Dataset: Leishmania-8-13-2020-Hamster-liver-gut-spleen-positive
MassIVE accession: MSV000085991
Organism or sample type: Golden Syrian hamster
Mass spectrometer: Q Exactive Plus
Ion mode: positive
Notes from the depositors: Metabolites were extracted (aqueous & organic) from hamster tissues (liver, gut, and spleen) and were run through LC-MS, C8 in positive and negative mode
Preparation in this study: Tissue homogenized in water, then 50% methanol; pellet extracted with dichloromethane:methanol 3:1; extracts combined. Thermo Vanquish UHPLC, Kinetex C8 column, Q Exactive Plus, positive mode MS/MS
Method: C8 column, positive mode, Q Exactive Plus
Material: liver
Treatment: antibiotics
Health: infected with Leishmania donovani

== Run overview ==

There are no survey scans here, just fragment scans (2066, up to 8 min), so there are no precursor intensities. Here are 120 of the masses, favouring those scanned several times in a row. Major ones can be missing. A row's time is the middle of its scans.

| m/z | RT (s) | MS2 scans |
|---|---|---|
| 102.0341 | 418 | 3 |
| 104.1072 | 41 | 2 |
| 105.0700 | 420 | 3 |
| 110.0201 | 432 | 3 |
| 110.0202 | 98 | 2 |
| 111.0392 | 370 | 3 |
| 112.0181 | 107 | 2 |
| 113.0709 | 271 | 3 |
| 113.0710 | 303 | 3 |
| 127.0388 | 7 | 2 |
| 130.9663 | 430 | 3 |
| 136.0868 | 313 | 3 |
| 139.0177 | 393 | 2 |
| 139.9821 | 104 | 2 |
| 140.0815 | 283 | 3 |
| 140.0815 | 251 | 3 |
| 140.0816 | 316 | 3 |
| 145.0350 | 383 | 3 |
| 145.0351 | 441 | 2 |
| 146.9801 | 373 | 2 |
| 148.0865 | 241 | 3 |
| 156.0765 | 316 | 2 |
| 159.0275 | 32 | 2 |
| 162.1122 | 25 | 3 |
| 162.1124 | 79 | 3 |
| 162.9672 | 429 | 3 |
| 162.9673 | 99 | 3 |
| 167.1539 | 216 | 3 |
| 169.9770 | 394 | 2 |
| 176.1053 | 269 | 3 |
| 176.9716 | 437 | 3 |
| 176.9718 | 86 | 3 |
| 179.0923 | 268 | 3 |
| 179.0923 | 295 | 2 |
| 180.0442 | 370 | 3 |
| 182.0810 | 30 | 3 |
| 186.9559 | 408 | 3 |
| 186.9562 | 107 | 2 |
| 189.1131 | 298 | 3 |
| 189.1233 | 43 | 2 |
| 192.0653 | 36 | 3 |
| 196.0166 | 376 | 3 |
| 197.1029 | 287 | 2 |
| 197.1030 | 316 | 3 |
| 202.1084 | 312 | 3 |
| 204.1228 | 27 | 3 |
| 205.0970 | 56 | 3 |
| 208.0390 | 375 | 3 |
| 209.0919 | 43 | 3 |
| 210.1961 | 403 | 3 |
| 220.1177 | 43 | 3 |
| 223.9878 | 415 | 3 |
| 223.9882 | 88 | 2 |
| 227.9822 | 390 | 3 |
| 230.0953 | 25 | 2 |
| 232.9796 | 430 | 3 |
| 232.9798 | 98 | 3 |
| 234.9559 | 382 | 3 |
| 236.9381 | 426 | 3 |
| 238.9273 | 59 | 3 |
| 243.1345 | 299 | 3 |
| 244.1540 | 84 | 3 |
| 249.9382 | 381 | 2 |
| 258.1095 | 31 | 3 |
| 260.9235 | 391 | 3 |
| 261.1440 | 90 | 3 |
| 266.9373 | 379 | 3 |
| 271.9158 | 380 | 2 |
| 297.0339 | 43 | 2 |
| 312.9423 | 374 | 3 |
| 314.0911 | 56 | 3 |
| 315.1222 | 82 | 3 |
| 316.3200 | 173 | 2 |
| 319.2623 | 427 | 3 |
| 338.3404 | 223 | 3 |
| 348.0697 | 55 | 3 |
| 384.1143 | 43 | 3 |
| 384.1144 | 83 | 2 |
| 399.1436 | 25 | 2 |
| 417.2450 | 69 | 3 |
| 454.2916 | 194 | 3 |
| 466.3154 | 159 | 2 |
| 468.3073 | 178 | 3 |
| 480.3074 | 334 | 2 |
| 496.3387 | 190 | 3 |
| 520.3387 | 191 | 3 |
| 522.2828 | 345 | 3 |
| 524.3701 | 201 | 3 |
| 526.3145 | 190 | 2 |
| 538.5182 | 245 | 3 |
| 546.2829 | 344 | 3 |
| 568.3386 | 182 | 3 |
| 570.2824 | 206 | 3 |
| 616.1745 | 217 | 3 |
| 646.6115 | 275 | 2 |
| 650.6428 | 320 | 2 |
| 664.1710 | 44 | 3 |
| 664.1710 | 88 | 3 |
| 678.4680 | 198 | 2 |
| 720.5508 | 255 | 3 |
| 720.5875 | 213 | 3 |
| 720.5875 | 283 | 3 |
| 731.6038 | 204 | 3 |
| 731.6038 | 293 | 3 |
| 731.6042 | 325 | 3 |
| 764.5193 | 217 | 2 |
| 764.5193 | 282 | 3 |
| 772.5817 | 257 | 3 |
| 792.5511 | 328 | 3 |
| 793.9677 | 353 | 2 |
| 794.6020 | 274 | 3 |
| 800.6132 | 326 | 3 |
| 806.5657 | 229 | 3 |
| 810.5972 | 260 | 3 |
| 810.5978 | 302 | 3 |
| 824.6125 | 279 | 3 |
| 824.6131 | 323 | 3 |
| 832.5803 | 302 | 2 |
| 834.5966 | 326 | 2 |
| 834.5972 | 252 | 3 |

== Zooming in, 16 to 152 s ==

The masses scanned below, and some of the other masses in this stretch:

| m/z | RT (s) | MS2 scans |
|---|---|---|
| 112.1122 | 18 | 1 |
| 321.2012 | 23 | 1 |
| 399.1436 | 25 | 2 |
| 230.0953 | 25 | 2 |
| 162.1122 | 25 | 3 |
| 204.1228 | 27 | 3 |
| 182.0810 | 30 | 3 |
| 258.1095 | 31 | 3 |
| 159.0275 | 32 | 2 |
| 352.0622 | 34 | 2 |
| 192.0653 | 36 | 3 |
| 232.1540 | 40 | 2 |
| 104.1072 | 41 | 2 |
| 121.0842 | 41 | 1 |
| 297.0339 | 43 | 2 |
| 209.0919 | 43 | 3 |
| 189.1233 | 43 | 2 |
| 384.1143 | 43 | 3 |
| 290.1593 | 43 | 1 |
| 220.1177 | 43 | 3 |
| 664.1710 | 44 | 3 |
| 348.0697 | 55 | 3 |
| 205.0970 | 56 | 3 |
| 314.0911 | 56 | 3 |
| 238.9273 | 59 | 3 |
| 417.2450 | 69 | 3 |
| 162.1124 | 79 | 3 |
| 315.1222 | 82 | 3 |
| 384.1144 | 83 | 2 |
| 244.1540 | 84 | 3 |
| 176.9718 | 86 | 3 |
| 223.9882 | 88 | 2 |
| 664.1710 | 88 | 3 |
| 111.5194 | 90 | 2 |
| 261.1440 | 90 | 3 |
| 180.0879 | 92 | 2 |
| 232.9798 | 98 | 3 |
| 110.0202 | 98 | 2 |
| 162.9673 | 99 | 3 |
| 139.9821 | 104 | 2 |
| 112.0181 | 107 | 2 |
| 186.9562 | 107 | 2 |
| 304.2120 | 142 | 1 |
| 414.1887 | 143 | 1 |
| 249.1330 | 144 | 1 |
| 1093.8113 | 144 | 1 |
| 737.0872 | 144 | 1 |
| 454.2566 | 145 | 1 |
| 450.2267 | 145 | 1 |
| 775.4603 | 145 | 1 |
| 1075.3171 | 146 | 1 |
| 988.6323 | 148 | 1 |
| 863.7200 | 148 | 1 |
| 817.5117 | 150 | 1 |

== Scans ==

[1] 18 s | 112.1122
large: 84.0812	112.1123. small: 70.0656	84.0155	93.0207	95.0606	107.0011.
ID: Ion formula C7H14N+; adduct and structure open. Possibly formed in the source. Estimated probability 1.00.
Fragment ions: 112.1123 = precursor | 84.0812 = C5H10N+ (C2H4 lost) | 70.0656 = C4H8N+ (C3H6 lost)

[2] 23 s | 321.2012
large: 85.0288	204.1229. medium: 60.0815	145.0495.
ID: Tentative composition C14H29N2O6+. Estimated probability 0.67.
Fragment ions: 204.1229 = C9H18NO4+ | 145.0495 = C6H9O4+ | 85.0288 = C4H5O2+ | 60.0815 = C3H10N+

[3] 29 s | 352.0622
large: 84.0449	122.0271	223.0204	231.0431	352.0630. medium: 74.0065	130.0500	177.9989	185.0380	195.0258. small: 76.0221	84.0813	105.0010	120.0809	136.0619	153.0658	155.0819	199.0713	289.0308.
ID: Ion formula C11H18N3O6S2+; adduct and structure open. Estimated probability 0.99. Likely class: Carboxylic acids and derivatives.
Fragment ions: 352.0630 = precursor | 289.0308 = C10H13N2O4S2+ (CH5NO2 lost) | 231.0431 = C8H11N2O4S+ | 223.0204 = C6H11N2O3S2+ | 199.0713 = C8H11N2O4+ | 195.0258 = C5H11N2O2S2+ | 185.0380 = C7H9N2O2S+ | 177.9989 = C5H8NO2S2+ | 155.0819 = C7H11N2O2+ | 153.0658 = C7H9N2O2+ | 130.0500 = C5H8NO3+ | 122.0271 = C3H8NO2S+ | 120.0809 = C8H10N+ | 105.0010 = C3H5O2S+ | 84.0813 = C5H10N+ | 84.0449 = C4H6NO+ | 76.0221 = C2H6NS+ | 74.0065 = C2H4NS+
Possible structures (probability): NC(CCC(=O)NC(CSSCC(N)C(=O)O)C(=O)O)C(=O)O as [M+H-H2O]+ 0.19 | NC(CCC(=O)NC1CSSCC(C(=O)O)NC1=O)C(=O)O as [M+H]+ 0.08 | something else 0.73

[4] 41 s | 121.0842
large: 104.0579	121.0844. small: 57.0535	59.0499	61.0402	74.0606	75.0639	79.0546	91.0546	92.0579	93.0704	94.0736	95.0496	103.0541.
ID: Ion formula C8H10N+; adduct and structure open. What was isolated is the M+1 isotope of that ion.

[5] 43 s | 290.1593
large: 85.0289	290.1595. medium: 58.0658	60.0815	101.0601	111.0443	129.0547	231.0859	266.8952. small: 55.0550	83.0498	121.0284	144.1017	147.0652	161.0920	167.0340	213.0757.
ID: Lipid: CAR 6:1;O2 (C13H23NO6, [M+H]+).
Fragment ions: 290.1595 = precursor | 231.0859 = C10H15O6+ (C3H9N lost) | 213.0757 = C10H13O5+ | 147.0652 = C6H11O4+ | 144.1017 = C7H14NO2+ | 129.0547 = C6H9O3+ | 121.0284 = C7H5O2+ | 111.0443 = C6H7O2+ | 101.0601 = C5H9O2+ | 85.0289 = C4H5O2+ | 83.0498 = C5H7O+ | 60.0815 = C3H10N+ | 58.0658 = C3H8N+ | 55.0550 = C4H7+

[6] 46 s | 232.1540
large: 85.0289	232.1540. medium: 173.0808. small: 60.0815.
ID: Ion formula C11H22NO4+; adduct and structure open. Estimated probability 1.00.
Fragment ions: 232.1540 = precursor | 173.0808 = C8H13O4+ (C3H9N lost) | 85.0289 = C4H5O2+ | 60.0815 = C3H10N+

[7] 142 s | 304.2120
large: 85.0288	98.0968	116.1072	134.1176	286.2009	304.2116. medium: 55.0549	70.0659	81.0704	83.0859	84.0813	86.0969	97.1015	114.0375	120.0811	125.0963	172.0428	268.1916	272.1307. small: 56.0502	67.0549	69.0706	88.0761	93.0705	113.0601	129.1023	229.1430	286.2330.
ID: Ion C15H30NO5+, likely [M+H]+ of C15H29NO5; structure open. Estimated probability 0.95. Likely class: Fatty Acyls.
Fragment ions: 304.2116 = precursor | 286.2009 = C15H28NO4+ (H2O lost) | 268.1916 = C15H26NO3+ (2 H2O lost) | 229.1430 = C12H21O4+ (C3H9NO lost) | 134.1176 = C6H16NO2+ | 125.0963 = C8H13O+ | 120.0811 = C8H10N+ | 116.1072 = C6H14NO+ | 113.0601 = C6H9O2+ | 98.0968 = C6H12N+ | 97.1015 = C7H13+ | 93.0705 = C7H9+ | 88.0761 = C4H10NO+ | 86.0969 = C5H12N+ | 85.0288 = C4H5O2+ | 84.0813 = C5H10N+ | 83.0859 = C6H11+ | 81.0704 = C6H9+ | 70.0659 = C4H8N+ | 69.0706 = C5H9+ | 67.0549 = C5H7+ | 56.0502 = C3H6N+ | 55.0549 = C4H7+
Possible structures for C15H29NO5 [M+H]+ (probability): CC(O)CN(CC(C)O)C(=O)CCCCCCCC(=O)O (in silico) 0.21 | something else 0.79

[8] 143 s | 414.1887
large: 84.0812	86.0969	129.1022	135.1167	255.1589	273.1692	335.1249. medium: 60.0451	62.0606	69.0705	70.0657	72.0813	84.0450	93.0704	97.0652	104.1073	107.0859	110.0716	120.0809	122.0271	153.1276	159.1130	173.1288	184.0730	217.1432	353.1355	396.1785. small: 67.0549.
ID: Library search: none. Tentative formulas, best first: C16H33NO9P+ 0.77. The first would be C16H32NO9P as [M+H]+. If C16H33NO9P+: fragment formulas: 396.1785 C16H31NO8P+, 353.1355 C14H26O8P+, 335.1249 C14H24O7P+, 273.1692 C14H25O5+, 255.1589 C14H23O4+, 217.1432 C11H21O4+, 184.0730 C5H15NO4P+, 153.1276 C10H17O+, 135.1167 C10H15+, 120.0809 C8H10N+, 107.0859 C8H11+, 104.1073 C5H14NO+, 97.0652 C6H9O+, 93.0704 C7H9+, 86.0969 C5H12N+, 84.0812 C5H10N+, 84.0450 C4H6NO+, 72.0813 C4H10N+, 70.0657 C4H8N+, 69.0705 C5H9+, 67.0549 C5H7+, 62.0606 C2H8NO+, 60.0451 C2H6NO+.

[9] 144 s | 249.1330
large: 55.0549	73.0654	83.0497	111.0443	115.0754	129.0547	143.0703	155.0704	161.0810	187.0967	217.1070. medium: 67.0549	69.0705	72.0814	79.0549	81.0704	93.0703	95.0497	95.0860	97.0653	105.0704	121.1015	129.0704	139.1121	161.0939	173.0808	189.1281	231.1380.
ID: Ion C11H21O6+, likely [M+H]+ of C11H20O6; structure open. Estimated probability 0.94.
Fragment ions: 217.1070 = C10H17O5+ (CH4O lost) | 187.0967 = C9H15O4+ (C2H6O2 lost) | 173.0808 = C8H13O4+ (C3H8O2 lost) | 161.0810 = C7H13O4+ (C4H8O2 lost) | 155.0704 = C8H11O3+ | 143.0703 = C7H11O3+ | 139.1121 = C9H15O+ | 129.0704 = C10H9+ | 129.0547 = C6H9O3+ | 121.1015 = C9H13+ | 115.0754 = C6H11O2+ | 111.0443 = C6H7O2+ | 105.0704 = C8H9+ | 97.0653 = C6H9O+ | 95.0860 = C7H11+ | 95.0497 = C6H7O+ | 93.0703 = C7H9+ | 83.0497 = C5H7O+ | 81.0704 = C6H9+ | 79.0549 = C6H7+ | 73.0654 = C4H9O+ | 69.0705 = C5H9+ | 67.0549 = C5H7+ | 55.0549 = C4H7+
Possible structures for C11H20O6 [M+H]+ (probability): 6-O-[2-(2-hydroxyethoxy)ethyl] 1-O-methyl hexanedioate, COC(=O)CCCCC(=O)OCCOCCO (in silico) 0.13 | O=C(O)CCCCCC(=O)OCCOCCO (in silico) 0.04 | something else 0.83

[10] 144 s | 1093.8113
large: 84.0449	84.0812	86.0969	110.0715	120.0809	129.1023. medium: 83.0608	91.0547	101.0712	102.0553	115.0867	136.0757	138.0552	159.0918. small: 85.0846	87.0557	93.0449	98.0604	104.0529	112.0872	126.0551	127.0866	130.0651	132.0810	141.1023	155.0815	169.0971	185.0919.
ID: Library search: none. No formula scored well. Low-mass fragments fit 159.0918 C10H11N2+, 138.0552 C7H8NO2+, 132.0810 C9H10N+, 130.0651 C9H8N+, 120.0809 C8H10N+, 115.0867 C5H11N2O+, 112.0872 C5H10N3+, 110.0715 C5H8N3+, 102.0553 C4H8NO2+, 101.0712 C4H9N2O+, 98.0604 C5H8NO+, 93.0449 C5H5N2+, 91.0547 C7H7+, 87.0557 C3H7N2O+, 86.0969 C5H12N+, 84.0812 C5H10N+, 84.0449 C4H6NO+, 83.0608 C4H7N2+. Often a marker: 120.0809 (phenylalanine immonium), 110.0715 (histidine immonium), 86.0969 (leucine or isoleucine immonium); isomers are possible.

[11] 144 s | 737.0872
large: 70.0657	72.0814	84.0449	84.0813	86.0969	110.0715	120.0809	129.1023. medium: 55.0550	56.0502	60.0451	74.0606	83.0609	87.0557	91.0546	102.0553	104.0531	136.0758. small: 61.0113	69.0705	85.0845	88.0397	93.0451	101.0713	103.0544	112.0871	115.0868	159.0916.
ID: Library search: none. No formula scored well. Low-mass fragments fit 159.0916 C10H11N2+, 120.0809 C8H10N+, 112.0871 C5H10N3+, 110.0715 C5H8N3+, 103.0544 C8H7+, 102.0553 C4H8NO2+, 101.0713 C4H9N2O+, 93.0451 C5H5N2+, 91.0546 C7H7+, 88.0397 C3H6NO2+, 87.0557 C3H7N2O+, 86.0969 C5H12N+, 84.0813 C5H10N+, 84.0449 C4H6NO+, 83.0609 C4H7N2+, 74.0606 C3H8NO+, 72.0814 C4H10N+, 70.0657 C4H8N+, 69.0705 C5H9+, 60.0451 C2H6NO+, 56.0502 C3H6N+, 55.0550 C4H7+. Often a marker: 120.0809 (phenylalanine immonium), 110.0715 (histidine immonium), 86.0969 (leucine or isoleucine immonium); isomers are possible.

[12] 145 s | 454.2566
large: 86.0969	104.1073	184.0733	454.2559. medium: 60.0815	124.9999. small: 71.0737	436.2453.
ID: Ion C20H41NO8P+, likely [M+H]+ of C20H40NO8P; structure open. Estimated probability 0.94. Likely class: Glycerophospholipids.
Fragment ions: 454.2559 = precursor | 436.2453 = C20H39NO7P+ (H2O lost) | 184.0733 = C5H15NO4P+ | 124.9999 = C2H6O4P+ | 104.1073 = C5H14NO+ | 86.0969 = C5H12N+ | 60.0815 = C3H10N+

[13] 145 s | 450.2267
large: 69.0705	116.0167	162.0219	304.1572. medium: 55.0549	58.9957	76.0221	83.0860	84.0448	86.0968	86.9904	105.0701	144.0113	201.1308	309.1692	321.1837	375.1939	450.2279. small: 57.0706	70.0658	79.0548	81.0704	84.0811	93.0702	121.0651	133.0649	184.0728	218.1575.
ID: Ion C19H36N3O7S+, likely [M+H]+ of C19H35N3O7S; structure open. Estimated probability 0.99. Likely class: Carboxylic acids and derivatives.
Fragment ions: 450.2279 = precursor | 321.1837 = C14H29N2O4S+ | 309.1692 = C17H25O5+ | 304.1572 = C14H26NO4S+ | 218.1575 = C11H24NOS+ | 201.1308 = C11H21OS+ | 162.0219 = C5H8NO3S+ | 144.0113 = C5H6NO2S+ | 133.0649 = C9H9O+ | 121.0651 = C8H9O+ | 116.0167 = C4H6NOS+ | 105.0701 = C8H9+ | 93.0702 = C7H9+ | 86.9904 = C3H3OS+ | 86.0968 = C5H12N+ | 84.0811 = C5H10N+ | 84.0448 = C4H6NO+ | 83.0860 = C6H11+ | 81.0704 = C6H9+ | 79.0548 = C6H7+ | 76.0221 = C2H6NS+ | 70.0658 = C4H8N+ | 69.0705 = C5H9+ | 58.9957 = C2H3S+ | 57.0706 = C4H9+ | 55.0549 = C4H7+
Possible structures for C19H35N3O7S [M+H]+ (probability): NC(CCC(=O)NC(CSCCCCCCCCCO)C(=O)NCC(=O)O)C(=O)O (in silico) 0.13 | CCCCCCC(CCO)SCC(NC(=O)CCC(N)C(=O)O)C(=O)NCC(=O)O (in silico) 0.06 | something else 0.81

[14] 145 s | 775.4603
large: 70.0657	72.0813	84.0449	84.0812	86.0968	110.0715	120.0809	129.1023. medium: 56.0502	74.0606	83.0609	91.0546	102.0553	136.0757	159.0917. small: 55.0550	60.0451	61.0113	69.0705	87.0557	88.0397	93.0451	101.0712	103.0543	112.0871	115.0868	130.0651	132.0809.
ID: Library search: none. No formula scored well. Low-mass fragments fit 159.0917 C10H11N2+, 130.0651 C9H8N+, 120.0809 C8H10N+, 115.0868 C5H11N2O+, 112.0871 C5H10N3+, 110.0715 C5H8N3+, 103.0543 C8H7+, 102.0553 C4H8NO2+, 101.0712 C4H9N2O+, 93.0451 C5H5N2+, 91.0546 C7H7+, 88.0397 C3H6NO2+, 87.0557 C3H7N2O+, 86.0968 C5H12N+, 84.0812 C5H10N+, 84.0449 C4H6NO+, 83.0609 C4H7N2+, 74.0606 C3H8NO+, 72.0813 C4H10N+, 70.0657 C4H8N+, 60.0451 C2H6NO+, 56.0502 C3H6N+, 55.0550 C4H7+. Often a marker: 120.0809 (phenylalanine immonium), 110.0715 (histidine immonium), 86.0968 (leucine or isoleucine immonium); isomers are possible.

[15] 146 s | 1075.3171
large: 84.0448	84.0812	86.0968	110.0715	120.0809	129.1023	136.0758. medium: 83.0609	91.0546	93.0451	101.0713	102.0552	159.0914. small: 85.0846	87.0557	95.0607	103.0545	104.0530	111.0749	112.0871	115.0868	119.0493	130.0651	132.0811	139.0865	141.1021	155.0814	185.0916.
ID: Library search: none. No formula scored well. Low-mass fragments fit 159.0914 C10H11N2+, 132.0811 C9H10N+, 130.0651 C9H8N+, 120.0809 C8H10N+, 115.0868 C5H11N2O+, 112.0871 C5H10N3+, 110.0715 C5H8N3+, 103.0545 C8H7+, 102.0552 C4H8NO2+, 101.0713 C4H9N2O+, 95.0607 C5H7N2+, 93.0451 C5H5N2+, 91.0546 C7H7+, 87.0557 C3H7N2O+, 86.0968 C5H12N+, 84.0812 C5H10N+, 84.0448 C4H6NO+, 83.0609 C4H7N2+. Often a marker: 120.0809 (phenylalanine immonium), 110.0715 (histidine immonium), 86.0968 (leucine or isoleucine immonium); isomers are possible.

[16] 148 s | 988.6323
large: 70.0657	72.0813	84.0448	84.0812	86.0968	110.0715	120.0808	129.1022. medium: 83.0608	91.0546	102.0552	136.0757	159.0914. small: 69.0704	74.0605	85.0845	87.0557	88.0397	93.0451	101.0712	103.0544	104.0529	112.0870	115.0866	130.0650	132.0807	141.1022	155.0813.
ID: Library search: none. No formula scored well. Low-mass fragments fit 159.0914 C10H11N2+, 132.0807 C9H10N+, 130.0650 C9H8N+, 120.0808 C8H10N+, 115.0866 C5H11N2O+, 112.0870 C5H10N3+, 110.0715 C5H8N3+, 103.0544 C8H7+, 102.0552 C4H8NO2+, 101.0712 C4H9N2O+, 93.0451 C5H5N2+, 91.0546 C7H7+, 87.0557 C3H7N2O+, 86.0968 C5H12N+, 84.0812 C5H10N+, 84.0448 C4H6NO+, 83.0608 C4H7N2+, 74.0605 C3H8NO+, 72.0813 C4H10N+, 70.0657 C4H8N+. Often a marker: 120.0808 (phenylalanine immonium), 110.0715 (histidine immonium), 86.0968 (leucine or isoleucine immonium); isomers are possible.

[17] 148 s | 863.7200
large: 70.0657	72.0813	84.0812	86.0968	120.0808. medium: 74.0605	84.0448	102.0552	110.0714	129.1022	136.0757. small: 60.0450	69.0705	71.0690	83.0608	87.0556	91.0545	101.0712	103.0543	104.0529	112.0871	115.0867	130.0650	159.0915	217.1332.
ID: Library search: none. No formula scored well. Low-mass fragments fit 159.0915 C10H11N2+, 120.0808 C8H10N+, 112.0871 C5H10N3+, 110.0714 C5H8N3+, 103.0543 C8H7+, 102.0552 C4H8NO2+, 101.0712 C4H9N2O+, 91.0545 C7H7+, 87.0556 C3H7N2O+, 86.0968 C5H12N+, 84.0812 C5H10N+, 84.0448 C4H6NO+, 74.0605 C3H8NO+, 72.0813 C4H10N+, 70.0657 C4H8N+, 60.0450 C2H6NO+. Often a marker: 120.0808 (phenylalanine immonium), 110.0714 (histidine immonium), 86.0968 (leucine or isoleucine immonium); isomers are possible.

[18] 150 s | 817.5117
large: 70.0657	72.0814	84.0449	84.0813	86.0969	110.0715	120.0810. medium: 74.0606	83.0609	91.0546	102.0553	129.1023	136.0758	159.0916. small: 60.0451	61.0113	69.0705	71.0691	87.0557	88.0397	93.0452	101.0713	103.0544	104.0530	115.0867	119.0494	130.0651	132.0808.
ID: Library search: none. No formula scored well. Low-mass fragments fit 159.0916 C10H11N2+, 130.0651 C9H8N+, 120.0810 C8H10N+, 110.0715 C5H8N3+, 103.0544 C8H7+, 102.0553 C4H8NO2+, 101.0713 C4H9N2O+, 91.0546 C7H7+, 87.0557 C3H7N2O+, 86.0969 C5H12N+, 84.0813 C5H10N+, 84.0449 C4H6NO+, 83.0609 C4H7N2+, 74.0606 C3H8NO+, 72.0814 C4H10N+, 70.0657 C4H8N+, 69.0705 C5H9+, 60.0451 C2H6NO+. Often a marker: 120.0810 (phenylalanine immonium), 110.0715 (histidine immonium), 86.0969 (leucine or isoleucine immonium); isomers are possible.

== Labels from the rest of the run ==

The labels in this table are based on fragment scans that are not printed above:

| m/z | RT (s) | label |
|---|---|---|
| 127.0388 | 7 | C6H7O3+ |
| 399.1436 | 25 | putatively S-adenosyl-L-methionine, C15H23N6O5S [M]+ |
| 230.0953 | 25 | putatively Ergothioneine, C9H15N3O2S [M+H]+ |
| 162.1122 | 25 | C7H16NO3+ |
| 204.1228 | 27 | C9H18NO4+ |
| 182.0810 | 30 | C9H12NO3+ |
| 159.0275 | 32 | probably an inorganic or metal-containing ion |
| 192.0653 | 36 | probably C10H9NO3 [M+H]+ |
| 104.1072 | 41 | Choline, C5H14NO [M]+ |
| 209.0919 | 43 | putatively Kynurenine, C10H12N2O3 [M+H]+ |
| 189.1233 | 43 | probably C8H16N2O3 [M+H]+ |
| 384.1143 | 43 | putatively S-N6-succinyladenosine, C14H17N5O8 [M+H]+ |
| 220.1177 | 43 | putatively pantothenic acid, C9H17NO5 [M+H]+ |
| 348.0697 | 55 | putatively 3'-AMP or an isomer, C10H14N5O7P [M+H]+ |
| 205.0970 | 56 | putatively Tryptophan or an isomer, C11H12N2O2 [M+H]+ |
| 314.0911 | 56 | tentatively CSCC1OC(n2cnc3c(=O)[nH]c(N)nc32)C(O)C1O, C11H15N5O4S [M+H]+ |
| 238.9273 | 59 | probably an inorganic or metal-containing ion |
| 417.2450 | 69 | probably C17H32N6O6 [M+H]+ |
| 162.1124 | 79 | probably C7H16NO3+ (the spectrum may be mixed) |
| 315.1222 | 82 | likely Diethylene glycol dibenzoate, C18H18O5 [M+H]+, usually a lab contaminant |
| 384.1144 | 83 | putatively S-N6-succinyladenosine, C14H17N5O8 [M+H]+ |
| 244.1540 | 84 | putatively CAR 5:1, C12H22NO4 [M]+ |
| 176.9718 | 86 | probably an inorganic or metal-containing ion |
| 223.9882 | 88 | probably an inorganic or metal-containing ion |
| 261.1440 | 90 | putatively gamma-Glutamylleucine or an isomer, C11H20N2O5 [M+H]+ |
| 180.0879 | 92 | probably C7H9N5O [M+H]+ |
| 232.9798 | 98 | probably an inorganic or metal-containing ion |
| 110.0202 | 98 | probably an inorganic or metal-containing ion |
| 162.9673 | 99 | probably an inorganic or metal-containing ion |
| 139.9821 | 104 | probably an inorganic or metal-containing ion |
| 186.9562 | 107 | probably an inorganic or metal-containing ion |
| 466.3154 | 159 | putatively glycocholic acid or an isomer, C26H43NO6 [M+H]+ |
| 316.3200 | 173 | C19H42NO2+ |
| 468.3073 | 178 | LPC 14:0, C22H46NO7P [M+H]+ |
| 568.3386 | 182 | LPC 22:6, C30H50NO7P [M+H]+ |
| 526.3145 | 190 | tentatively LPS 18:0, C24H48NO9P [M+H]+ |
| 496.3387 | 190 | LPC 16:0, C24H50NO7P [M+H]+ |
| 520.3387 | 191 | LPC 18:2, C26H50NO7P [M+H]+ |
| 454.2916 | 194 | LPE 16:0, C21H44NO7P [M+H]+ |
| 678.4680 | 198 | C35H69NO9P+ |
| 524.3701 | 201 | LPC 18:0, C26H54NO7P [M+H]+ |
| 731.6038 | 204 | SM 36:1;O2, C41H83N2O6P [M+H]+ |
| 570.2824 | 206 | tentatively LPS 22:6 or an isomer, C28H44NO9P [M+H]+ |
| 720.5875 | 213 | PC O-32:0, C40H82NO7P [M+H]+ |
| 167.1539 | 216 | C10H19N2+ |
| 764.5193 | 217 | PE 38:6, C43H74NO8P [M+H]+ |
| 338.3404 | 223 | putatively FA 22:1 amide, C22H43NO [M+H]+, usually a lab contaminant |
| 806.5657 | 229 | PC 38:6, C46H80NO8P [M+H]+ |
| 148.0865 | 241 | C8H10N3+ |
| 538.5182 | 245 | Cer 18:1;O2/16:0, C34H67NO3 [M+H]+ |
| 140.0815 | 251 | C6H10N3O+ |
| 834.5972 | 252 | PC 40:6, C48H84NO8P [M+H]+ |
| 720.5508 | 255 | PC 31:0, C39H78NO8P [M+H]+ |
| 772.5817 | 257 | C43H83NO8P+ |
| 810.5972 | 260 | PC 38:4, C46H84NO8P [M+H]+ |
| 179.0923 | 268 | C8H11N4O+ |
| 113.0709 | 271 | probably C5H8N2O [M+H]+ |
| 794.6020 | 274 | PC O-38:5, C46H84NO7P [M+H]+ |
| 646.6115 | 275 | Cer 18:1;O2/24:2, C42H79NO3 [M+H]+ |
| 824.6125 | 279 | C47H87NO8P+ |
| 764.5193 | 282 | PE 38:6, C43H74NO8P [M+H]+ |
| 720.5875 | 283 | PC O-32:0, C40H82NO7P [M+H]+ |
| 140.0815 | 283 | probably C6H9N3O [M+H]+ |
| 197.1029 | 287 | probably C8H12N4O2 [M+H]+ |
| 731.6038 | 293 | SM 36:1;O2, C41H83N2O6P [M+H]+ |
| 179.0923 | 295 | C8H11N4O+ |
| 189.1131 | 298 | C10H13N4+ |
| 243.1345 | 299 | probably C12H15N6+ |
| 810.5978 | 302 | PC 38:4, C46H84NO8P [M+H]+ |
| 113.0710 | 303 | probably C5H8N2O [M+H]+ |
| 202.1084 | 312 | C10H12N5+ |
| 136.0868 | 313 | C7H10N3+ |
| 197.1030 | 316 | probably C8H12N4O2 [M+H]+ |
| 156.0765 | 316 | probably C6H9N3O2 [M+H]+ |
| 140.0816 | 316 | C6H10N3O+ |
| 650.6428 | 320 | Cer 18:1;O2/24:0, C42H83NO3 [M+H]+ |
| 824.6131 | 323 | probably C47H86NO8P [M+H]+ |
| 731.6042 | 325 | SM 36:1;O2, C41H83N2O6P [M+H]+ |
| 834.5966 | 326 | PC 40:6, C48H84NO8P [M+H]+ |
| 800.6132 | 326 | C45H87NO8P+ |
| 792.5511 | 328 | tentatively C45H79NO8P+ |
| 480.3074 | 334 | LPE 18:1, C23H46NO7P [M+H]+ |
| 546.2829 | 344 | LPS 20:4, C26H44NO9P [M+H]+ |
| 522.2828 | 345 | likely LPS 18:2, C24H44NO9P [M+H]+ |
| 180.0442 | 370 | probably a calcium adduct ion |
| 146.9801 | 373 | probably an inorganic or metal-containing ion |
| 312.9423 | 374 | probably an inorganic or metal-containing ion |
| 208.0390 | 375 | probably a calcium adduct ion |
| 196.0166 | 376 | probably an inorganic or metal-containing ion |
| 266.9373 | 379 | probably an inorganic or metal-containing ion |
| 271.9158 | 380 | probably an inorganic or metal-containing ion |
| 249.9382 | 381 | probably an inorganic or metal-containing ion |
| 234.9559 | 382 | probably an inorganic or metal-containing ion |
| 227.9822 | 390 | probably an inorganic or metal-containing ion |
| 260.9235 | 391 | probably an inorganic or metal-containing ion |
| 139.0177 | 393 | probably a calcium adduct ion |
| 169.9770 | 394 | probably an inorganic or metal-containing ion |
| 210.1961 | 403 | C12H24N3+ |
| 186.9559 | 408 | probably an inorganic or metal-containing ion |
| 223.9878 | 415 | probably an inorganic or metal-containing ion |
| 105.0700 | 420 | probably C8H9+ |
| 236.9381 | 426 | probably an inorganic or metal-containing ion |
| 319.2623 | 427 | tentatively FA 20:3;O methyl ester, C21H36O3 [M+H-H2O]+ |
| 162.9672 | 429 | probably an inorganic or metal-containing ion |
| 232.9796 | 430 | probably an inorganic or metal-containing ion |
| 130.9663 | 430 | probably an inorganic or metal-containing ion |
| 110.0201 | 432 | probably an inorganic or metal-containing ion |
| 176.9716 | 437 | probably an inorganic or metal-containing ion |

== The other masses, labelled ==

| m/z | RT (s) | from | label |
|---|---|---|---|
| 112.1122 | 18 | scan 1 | C7H14N+ |
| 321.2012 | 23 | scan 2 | tentatively C14H29N2O6+ |
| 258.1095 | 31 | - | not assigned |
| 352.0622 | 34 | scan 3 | C11H18N3O6S2+ |
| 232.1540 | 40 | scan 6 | C11H22NO4+ |
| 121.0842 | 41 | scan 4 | perhaps an isotope peak of C8H10N+ |
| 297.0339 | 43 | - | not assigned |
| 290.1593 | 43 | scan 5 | CAR 6:1;O2, C13H23NO6 [M+H]+ |
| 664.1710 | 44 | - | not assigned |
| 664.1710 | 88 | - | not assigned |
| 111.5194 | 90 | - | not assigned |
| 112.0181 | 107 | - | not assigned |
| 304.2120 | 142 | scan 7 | probably C15H29NO5 [M+H]+ |
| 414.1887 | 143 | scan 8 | not assigned |
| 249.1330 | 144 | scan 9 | probably C11H20O6 [M+H]+ |
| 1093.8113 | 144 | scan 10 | not assigned |
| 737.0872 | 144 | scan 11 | not assigned |
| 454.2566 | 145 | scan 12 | probably C20H40NO8P [M+H]+ |
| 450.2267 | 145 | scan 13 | probably C19H35N3O7S [M+H]+ |
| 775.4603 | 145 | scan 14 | not assigned |
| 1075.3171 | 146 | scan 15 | not assigned |
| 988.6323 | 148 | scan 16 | not assigned |
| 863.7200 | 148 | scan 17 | not assigned |
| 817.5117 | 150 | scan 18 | not assigned |
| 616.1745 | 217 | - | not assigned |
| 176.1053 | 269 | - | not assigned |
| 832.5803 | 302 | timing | probably [M+Na]+ of the molecule that gives 810.5978 (PC 38:4) |
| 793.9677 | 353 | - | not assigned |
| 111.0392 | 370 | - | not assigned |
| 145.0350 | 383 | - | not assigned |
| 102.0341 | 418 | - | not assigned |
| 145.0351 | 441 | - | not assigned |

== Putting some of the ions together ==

- At 302 s, 2 masses probably come from one molecule, PC 38:4 (C46H84NO8P): 810.5978 [M+H]+ and 832.5803 [M+Na]+.